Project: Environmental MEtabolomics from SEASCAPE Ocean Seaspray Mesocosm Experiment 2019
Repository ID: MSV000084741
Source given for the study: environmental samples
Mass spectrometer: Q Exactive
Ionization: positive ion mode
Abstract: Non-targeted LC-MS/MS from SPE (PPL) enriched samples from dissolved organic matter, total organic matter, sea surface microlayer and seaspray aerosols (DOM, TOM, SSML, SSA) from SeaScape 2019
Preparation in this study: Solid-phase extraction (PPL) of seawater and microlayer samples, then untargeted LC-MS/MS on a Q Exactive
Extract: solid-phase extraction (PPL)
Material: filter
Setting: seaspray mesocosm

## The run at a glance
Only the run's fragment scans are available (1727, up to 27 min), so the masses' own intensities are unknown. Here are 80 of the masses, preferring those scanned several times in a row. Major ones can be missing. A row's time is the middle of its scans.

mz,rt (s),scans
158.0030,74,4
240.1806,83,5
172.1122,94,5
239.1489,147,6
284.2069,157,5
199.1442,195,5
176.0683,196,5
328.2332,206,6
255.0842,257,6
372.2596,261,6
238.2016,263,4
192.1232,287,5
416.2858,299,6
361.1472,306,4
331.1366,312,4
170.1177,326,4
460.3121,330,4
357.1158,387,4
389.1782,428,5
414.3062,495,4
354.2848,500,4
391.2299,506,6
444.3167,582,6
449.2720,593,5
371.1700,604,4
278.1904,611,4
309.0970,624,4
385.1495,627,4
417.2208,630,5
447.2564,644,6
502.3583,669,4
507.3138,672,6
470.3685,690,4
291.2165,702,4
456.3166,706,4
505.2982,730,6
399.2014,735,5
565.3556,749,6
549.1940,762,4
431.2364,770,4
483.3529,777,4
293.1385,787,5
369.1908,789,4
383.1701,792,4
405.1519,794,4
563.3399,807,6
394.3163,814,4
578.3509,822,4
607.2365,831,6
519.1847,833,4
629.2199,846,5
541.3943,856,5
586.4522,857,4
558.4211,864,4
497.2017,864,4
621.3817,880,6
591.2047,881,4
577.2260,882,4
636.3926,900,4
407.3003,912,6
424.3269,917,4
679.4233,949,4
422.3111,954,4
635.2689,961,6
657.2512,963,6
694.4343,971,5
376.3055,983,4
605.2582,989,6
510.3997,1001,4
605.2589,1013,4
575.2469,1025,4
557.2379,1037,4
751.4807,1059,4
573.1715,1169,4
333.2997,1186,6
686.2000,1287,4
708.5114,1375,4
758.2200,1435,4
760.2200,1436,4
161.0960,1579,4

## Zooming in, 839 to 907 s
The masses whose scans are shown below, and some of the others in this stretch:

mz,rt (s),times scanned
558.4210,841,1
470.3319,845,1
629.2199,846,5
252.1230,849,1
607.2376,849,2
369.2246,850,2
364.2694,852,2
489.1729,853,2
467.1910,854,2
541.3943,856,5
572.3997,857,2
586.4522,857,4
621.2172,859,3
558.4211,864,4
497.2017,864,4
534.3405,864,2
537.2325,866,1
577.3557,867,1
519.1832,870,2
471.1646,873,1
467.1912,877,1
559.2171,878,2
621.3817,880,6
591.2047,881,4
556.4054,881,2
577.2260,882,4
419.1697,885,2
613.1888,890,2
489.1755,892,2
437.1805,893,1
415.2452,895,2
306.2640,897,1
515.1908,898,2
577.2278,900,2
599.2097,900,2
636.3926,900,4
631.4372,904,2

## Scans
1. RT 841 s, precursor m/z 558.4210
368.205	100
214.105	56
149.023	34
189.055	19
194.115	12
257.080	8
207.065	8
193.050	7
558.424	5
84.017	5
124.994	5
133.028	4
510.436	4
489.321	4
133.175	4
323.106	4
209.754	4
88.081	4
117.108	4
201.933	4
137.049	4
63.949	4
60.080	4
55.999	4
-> Ion formula C27H60NO10+; adduct and structure open. A better scan would help confirm this.

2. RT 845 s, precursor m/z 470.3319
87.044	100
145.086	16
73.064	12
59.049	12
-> Best ion formula, uncertain: C22H48NO9+.
Assigned peaks:
- 59.049 C3H7O+
- 73.064 C4H9O+
- 87.044 C4H7O2+
- 145.086 C7H13O3+

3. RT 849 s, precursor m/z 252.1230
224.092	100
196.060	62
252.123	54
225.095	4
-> [M+H]+ of C13H17NO4, probably CCOC(=O)c1cc(C(=O)OCC)c(C)nc1C.
Chance of each structure for C13H17NO4 [M+H]+:
- CCOC(=O)c1cc(C(=O)OCC)c(C)nc1C (0.74)
- none of these (0.26)
Assigned peaks:
- 196.060 C9H10NO4+
- 224.092 C11H14NO4+
- 252.123 C13H18NO4+ precursor

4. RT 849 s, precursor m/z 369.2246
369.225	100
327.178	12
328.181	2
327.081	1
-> Likely formula C18H34O6 ([M+Na]+, ion C18H34NaO6+).
Assigned peaks:
- 327.178 C15H28NaO6+
- 369.225 C18H34NaO6+ precursor

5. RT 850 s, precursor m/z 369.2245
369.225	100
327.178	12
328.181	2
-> Likely formula C18H34O6 ([M+Na]+, ion C18H34NaO6+).
Assigned peaks:
- 327.178 C15H28NaO6+
- 369.225 C18H34NaO6+ precursor

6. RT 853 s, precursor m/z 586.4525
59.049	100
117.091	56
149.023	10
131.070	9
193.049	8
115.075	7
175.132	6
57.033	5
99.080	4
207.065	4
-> Likely formula C29H60O10 ([M+NH4]+, ion C29H64NO10+).
Chance of each structure for C29H60O10 [M+NH4]+:
- CCOC(C)COC(C)COC(C)COC(C)COC(C)COC(C)COC(C)COC(C)COC(C)CO (0.45)
- CCOCC(C)OCC(C)OCC(C)OCC(C)OCC(C)OCC(C)OCC(C)OCC(C)OCC(C)O (0.24)
- none of these (0.31)
Assigned peaks:
- 57.033 C3H5O+
- 59.049 C3H7O+
- 99.080 C6H11O+
- 115.075 C6H11O2+
- 117.091 C6H13O2+
- 131.070 C6H11O3+
- 149.023 C8H5O3+
- 175.132 C9H19O3+
- 193.049 C10H9O4+

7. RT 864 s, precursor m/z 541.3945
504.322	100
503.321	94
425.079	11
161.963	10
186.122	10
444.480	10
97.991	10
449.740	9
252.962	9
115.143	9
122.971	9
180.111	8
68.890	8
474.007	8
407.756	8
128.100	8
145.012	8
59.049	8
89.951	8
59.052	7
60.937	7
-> Ion formula C27H57O10+; adduct and structure open. A better scan would help confirm this.

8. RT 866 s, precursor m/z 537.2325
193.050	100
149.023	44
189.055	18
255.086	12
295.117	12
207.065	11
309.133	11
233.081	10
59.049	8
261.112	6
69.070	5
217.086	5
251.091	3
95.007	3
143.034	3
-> Best ion formula, uncertain: C27H37O11+.
Assigned peaks:
- 59.049 C3H7O+
- 69.070 C5H9+
- 149.023 C8H5O3+
- 189.055 C11H9O3+
- 193.050 C10H9O4+
- 207.065 C11H11O4+
- 217.086 C13H13O3+
- 233.081 C13H13O4+
- 255.086 C12H15O6+
- 261.112 C15H17O4+
- 295.117 C15H19O6+
- 309.133 C16H21O6+

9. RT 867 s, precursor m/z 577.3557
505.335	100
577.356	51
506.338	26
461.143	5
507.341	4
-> Likely formula C27H54O11 ([M+Na]+, ion C27H54NaO11+). A better scan would help confirm this.
Chance of each structure for C27H54O11 [M+Na]+:
- CC(O)COC(C)COC(C)COC(C)COC(C)COC(C)COC(C)COC(C)COCCC(=O)O (0.23)
- CCCCCCCCOCCOCCOCCOCCOCCOCCOCCOCCOCCC(=O)O (0.22)
- none of these (0.55)

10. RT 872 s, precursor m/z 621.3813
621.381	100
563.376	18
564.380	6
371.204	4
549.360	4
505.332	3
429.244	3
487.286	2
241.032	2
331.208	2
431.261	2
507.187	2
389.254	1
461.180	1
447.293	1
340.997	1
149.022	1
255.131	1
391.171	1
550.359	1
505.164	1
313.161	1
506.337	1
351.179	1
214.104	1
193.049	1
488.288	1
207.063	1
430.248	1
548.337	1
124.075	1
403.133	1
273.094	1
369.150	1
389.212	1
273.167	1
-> Best ion formula, uncertain: C29H58NaO12+.
Chance of each structure for C29H58O12 [M+Na]+:
- CC(O)COC(C)COC(C)COC(C)COC(C)COC(C)COC(C)COC(C)COC(C)COCC(=O)O (in silico) (0.09)
- CC(CO)OCC(C)OCC(C)OCC(C)OCC(C)OCC(C)OCC(C)OCC(C)OCC(C)OCC(=O)O (in silico) (0.05)
- none of these (0.86)
Assigned peaks:
- 149.022 C8H5O3+
- 193.049 C10H9O4+
- 273.094 C10H18NaO7+
- 313.161 C14H26NaO6+
- 331.208 C15H32NaO6+
- 371.204 C17H32NaO7+
- 389.254 C20H37O7+
- 429.244 C20H38NaO8+
- 431.261 C20H40NaO8+
- 447.293 C21H44NaO8+
- 487.286 C23H44NaO9+
- 505.332 C24H50NaO9+
- 549.360 C26H54NaO10+
- 621.381 C29H58NaO12+ precursor

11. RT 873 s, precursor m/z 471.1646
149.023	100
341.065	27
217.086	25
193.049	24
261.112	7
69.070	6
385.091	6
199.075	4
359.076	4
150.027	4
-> Best ion formula, uncertain: C25H27O9+. This ion alone may not settle the call.
Assigned peaks:
- 69.070 C5H9+
- 149.023 C8H5O3+
- 193.049 C10H9O4+
- 199.075 C13H11O2+
- 217.086 C13H13O3+
- 261.112 C15H17O4+
- 341.065 C18H13O7+
- 359.076 C18H15O8+
- 385.091 C20H17O8+

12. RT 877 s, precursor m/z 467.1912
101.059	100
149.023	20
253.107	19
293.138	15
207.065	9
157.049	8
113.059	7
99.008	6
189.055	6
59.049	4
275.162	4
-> Candidate ion formulas, none certain: C23H31O10+, score 0.89. Assuming C23H31O10+: fragments: 293.138 C16H21O5+, 253.107 C13H17O5+, 207.065 C11H11O4+, 189.055 C11H9O3+, 157.049 C7H9O4+, 149.023 C8H5O3+, 113.059 C6H9O2+, 101.059 C5H9O2+, 99.008 C4H3O3+, 59.049 C3H7O+.

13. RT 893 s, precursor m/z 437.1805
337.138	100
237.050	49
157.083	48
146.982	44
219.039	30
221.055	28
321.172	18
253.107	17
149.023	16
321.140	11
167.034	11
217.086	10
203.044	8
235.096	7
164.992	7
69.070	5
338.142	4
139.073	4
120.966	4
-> Best ion formula, uncertain: C22H29O9+. A better scan would help confirm this. Much of the strong signal is not assigned to this ion.

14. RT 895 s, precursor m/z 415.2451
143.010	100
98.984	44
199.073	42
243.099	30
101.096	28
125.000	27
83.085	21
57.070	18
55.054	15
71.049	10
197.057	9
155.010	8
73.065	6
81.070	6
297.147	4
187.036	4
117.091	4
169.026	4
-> Likely formula C18H39O8P ([M+H]+, ion C18H40O8P+).
Assigned peaks:
- 55.054 C4H7+
- 57.070 C4H9+
- 71.049 C4H7O+
- 73.065 C4H9O+
- 81.070 C6H9+
- 83.085 C6H11+
- 98.984 H4O4P+
- 101.096 C6H13O+
- 125.000 C2H6O4P+
- 143.010 C2H8O5P+
- 155.010 C3H8O5P+
- 187.036 C4H12O6P+
- 197.057 C6H14O5P+
- 199.073 C6H16O5P+
- 243.099 C8H20O6P+
- 297.147 C12H26O6P+

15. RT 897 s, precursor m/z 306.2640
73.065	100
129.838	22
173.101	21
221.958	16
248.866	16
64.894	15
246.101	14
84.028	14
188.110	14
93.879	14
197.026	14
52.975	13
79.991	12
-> Best ion formula, uncertain: C16H36NO4+. A better scan would help confirm this.

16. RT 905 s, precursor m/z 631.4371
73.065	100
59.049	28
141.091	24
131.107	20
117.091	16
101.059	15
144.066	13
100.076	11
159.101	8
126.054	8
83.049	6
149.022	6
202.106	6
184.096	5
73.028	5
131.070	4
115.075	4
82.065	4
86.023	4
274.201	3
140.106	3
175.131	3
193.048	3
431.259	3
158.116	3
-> Low-mass fragments fit 159.101 C8H15O3+, 144.066 C6H10NO3+, 141.091 C8H13O2+, 131.107 C7H15O2+, 117.091 C6H13O2+, 101.059 C5H9O2+, 100.076 C5H10NO+, 73.065 C4H9O+, 73.028 C3H5O2+, 59.049 C3H7O+.

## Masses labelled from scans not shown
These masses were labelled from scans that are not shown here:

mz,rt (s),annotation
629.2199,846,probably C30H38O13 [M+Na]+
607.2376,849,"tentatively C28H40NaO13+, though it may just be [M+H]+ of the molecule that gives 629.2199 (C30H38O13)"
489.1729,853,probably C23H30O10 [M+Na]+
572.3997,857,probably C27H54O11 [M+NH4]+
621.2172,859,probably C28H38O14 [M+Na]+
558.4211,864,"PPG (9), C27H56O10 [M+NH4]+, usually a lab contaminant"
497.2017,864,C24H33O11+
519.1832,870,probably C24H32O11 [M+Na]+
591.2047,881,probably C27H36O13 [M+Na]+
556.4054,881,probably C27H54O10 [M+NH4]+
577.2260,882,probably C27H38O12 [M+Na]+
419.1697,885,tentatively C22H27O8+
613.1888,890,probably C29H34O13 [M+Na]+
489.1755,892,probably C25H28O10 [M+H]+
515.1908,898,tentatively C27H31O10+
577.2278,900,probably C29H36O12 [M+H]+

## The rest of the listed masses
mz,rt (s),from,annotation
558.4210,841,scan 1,probably C27H60NO10+
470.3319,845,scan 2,tentatively C22H48NO9+
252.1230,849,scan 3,"likely CCOC(=O)c1cc(C(=O)OCC)c(C)nc1C, C13H17NO4 [M+H]+"
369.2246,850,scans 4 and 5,probably C18H34O6 [M+Na]+
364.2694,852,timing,probably [M+NH4]+ of the molecule that gives 369.2246 (C18H34O6)
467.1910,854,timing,probably [M+H]+ of the molecule that gives 489.1729 (C23H30O10)
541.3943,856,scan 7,probably C27H57O10+
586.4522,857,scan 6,probably C29H60O10 [M+NH4]+
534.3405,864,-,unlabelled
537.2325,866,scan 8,tentatively C27H37O11+
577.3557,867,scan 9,probably C27H54O11 [M+Na]+
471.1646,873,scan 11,tentatively C25H27O9+
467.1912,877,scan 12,unlabelled
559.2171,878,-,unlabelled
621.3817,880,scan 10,tentatively C29H58NaO12+
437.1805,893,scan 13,tentatively C22H29O9+ (the spectrum may be mixed)
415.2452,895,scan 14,probably C18H39O8P [M+H]+
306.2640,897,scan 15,tentatively C16H36NO4+
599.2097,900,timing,probably [M+Na]+ of the molecule that gives 577.2278 (C29H36O12)
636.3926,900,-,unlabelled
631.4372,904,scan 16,unlabelled

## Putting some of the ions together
- At 850 s, 2 masses probably come from one molecule, C18H34O6: 369.2246 [M+Na]+ and 364.2694 [M+NH4]+.
- At 853 s, 2 masses probably come from one molecule, C23H30O10: 489.1729 [M+Na]+ and 467.1910 [M+H]+.
- At 900 s, 2 masses probably come from one molecule, C29H36O12: 577.2278 [M+H]+ and 599.2097 [M+Na]+.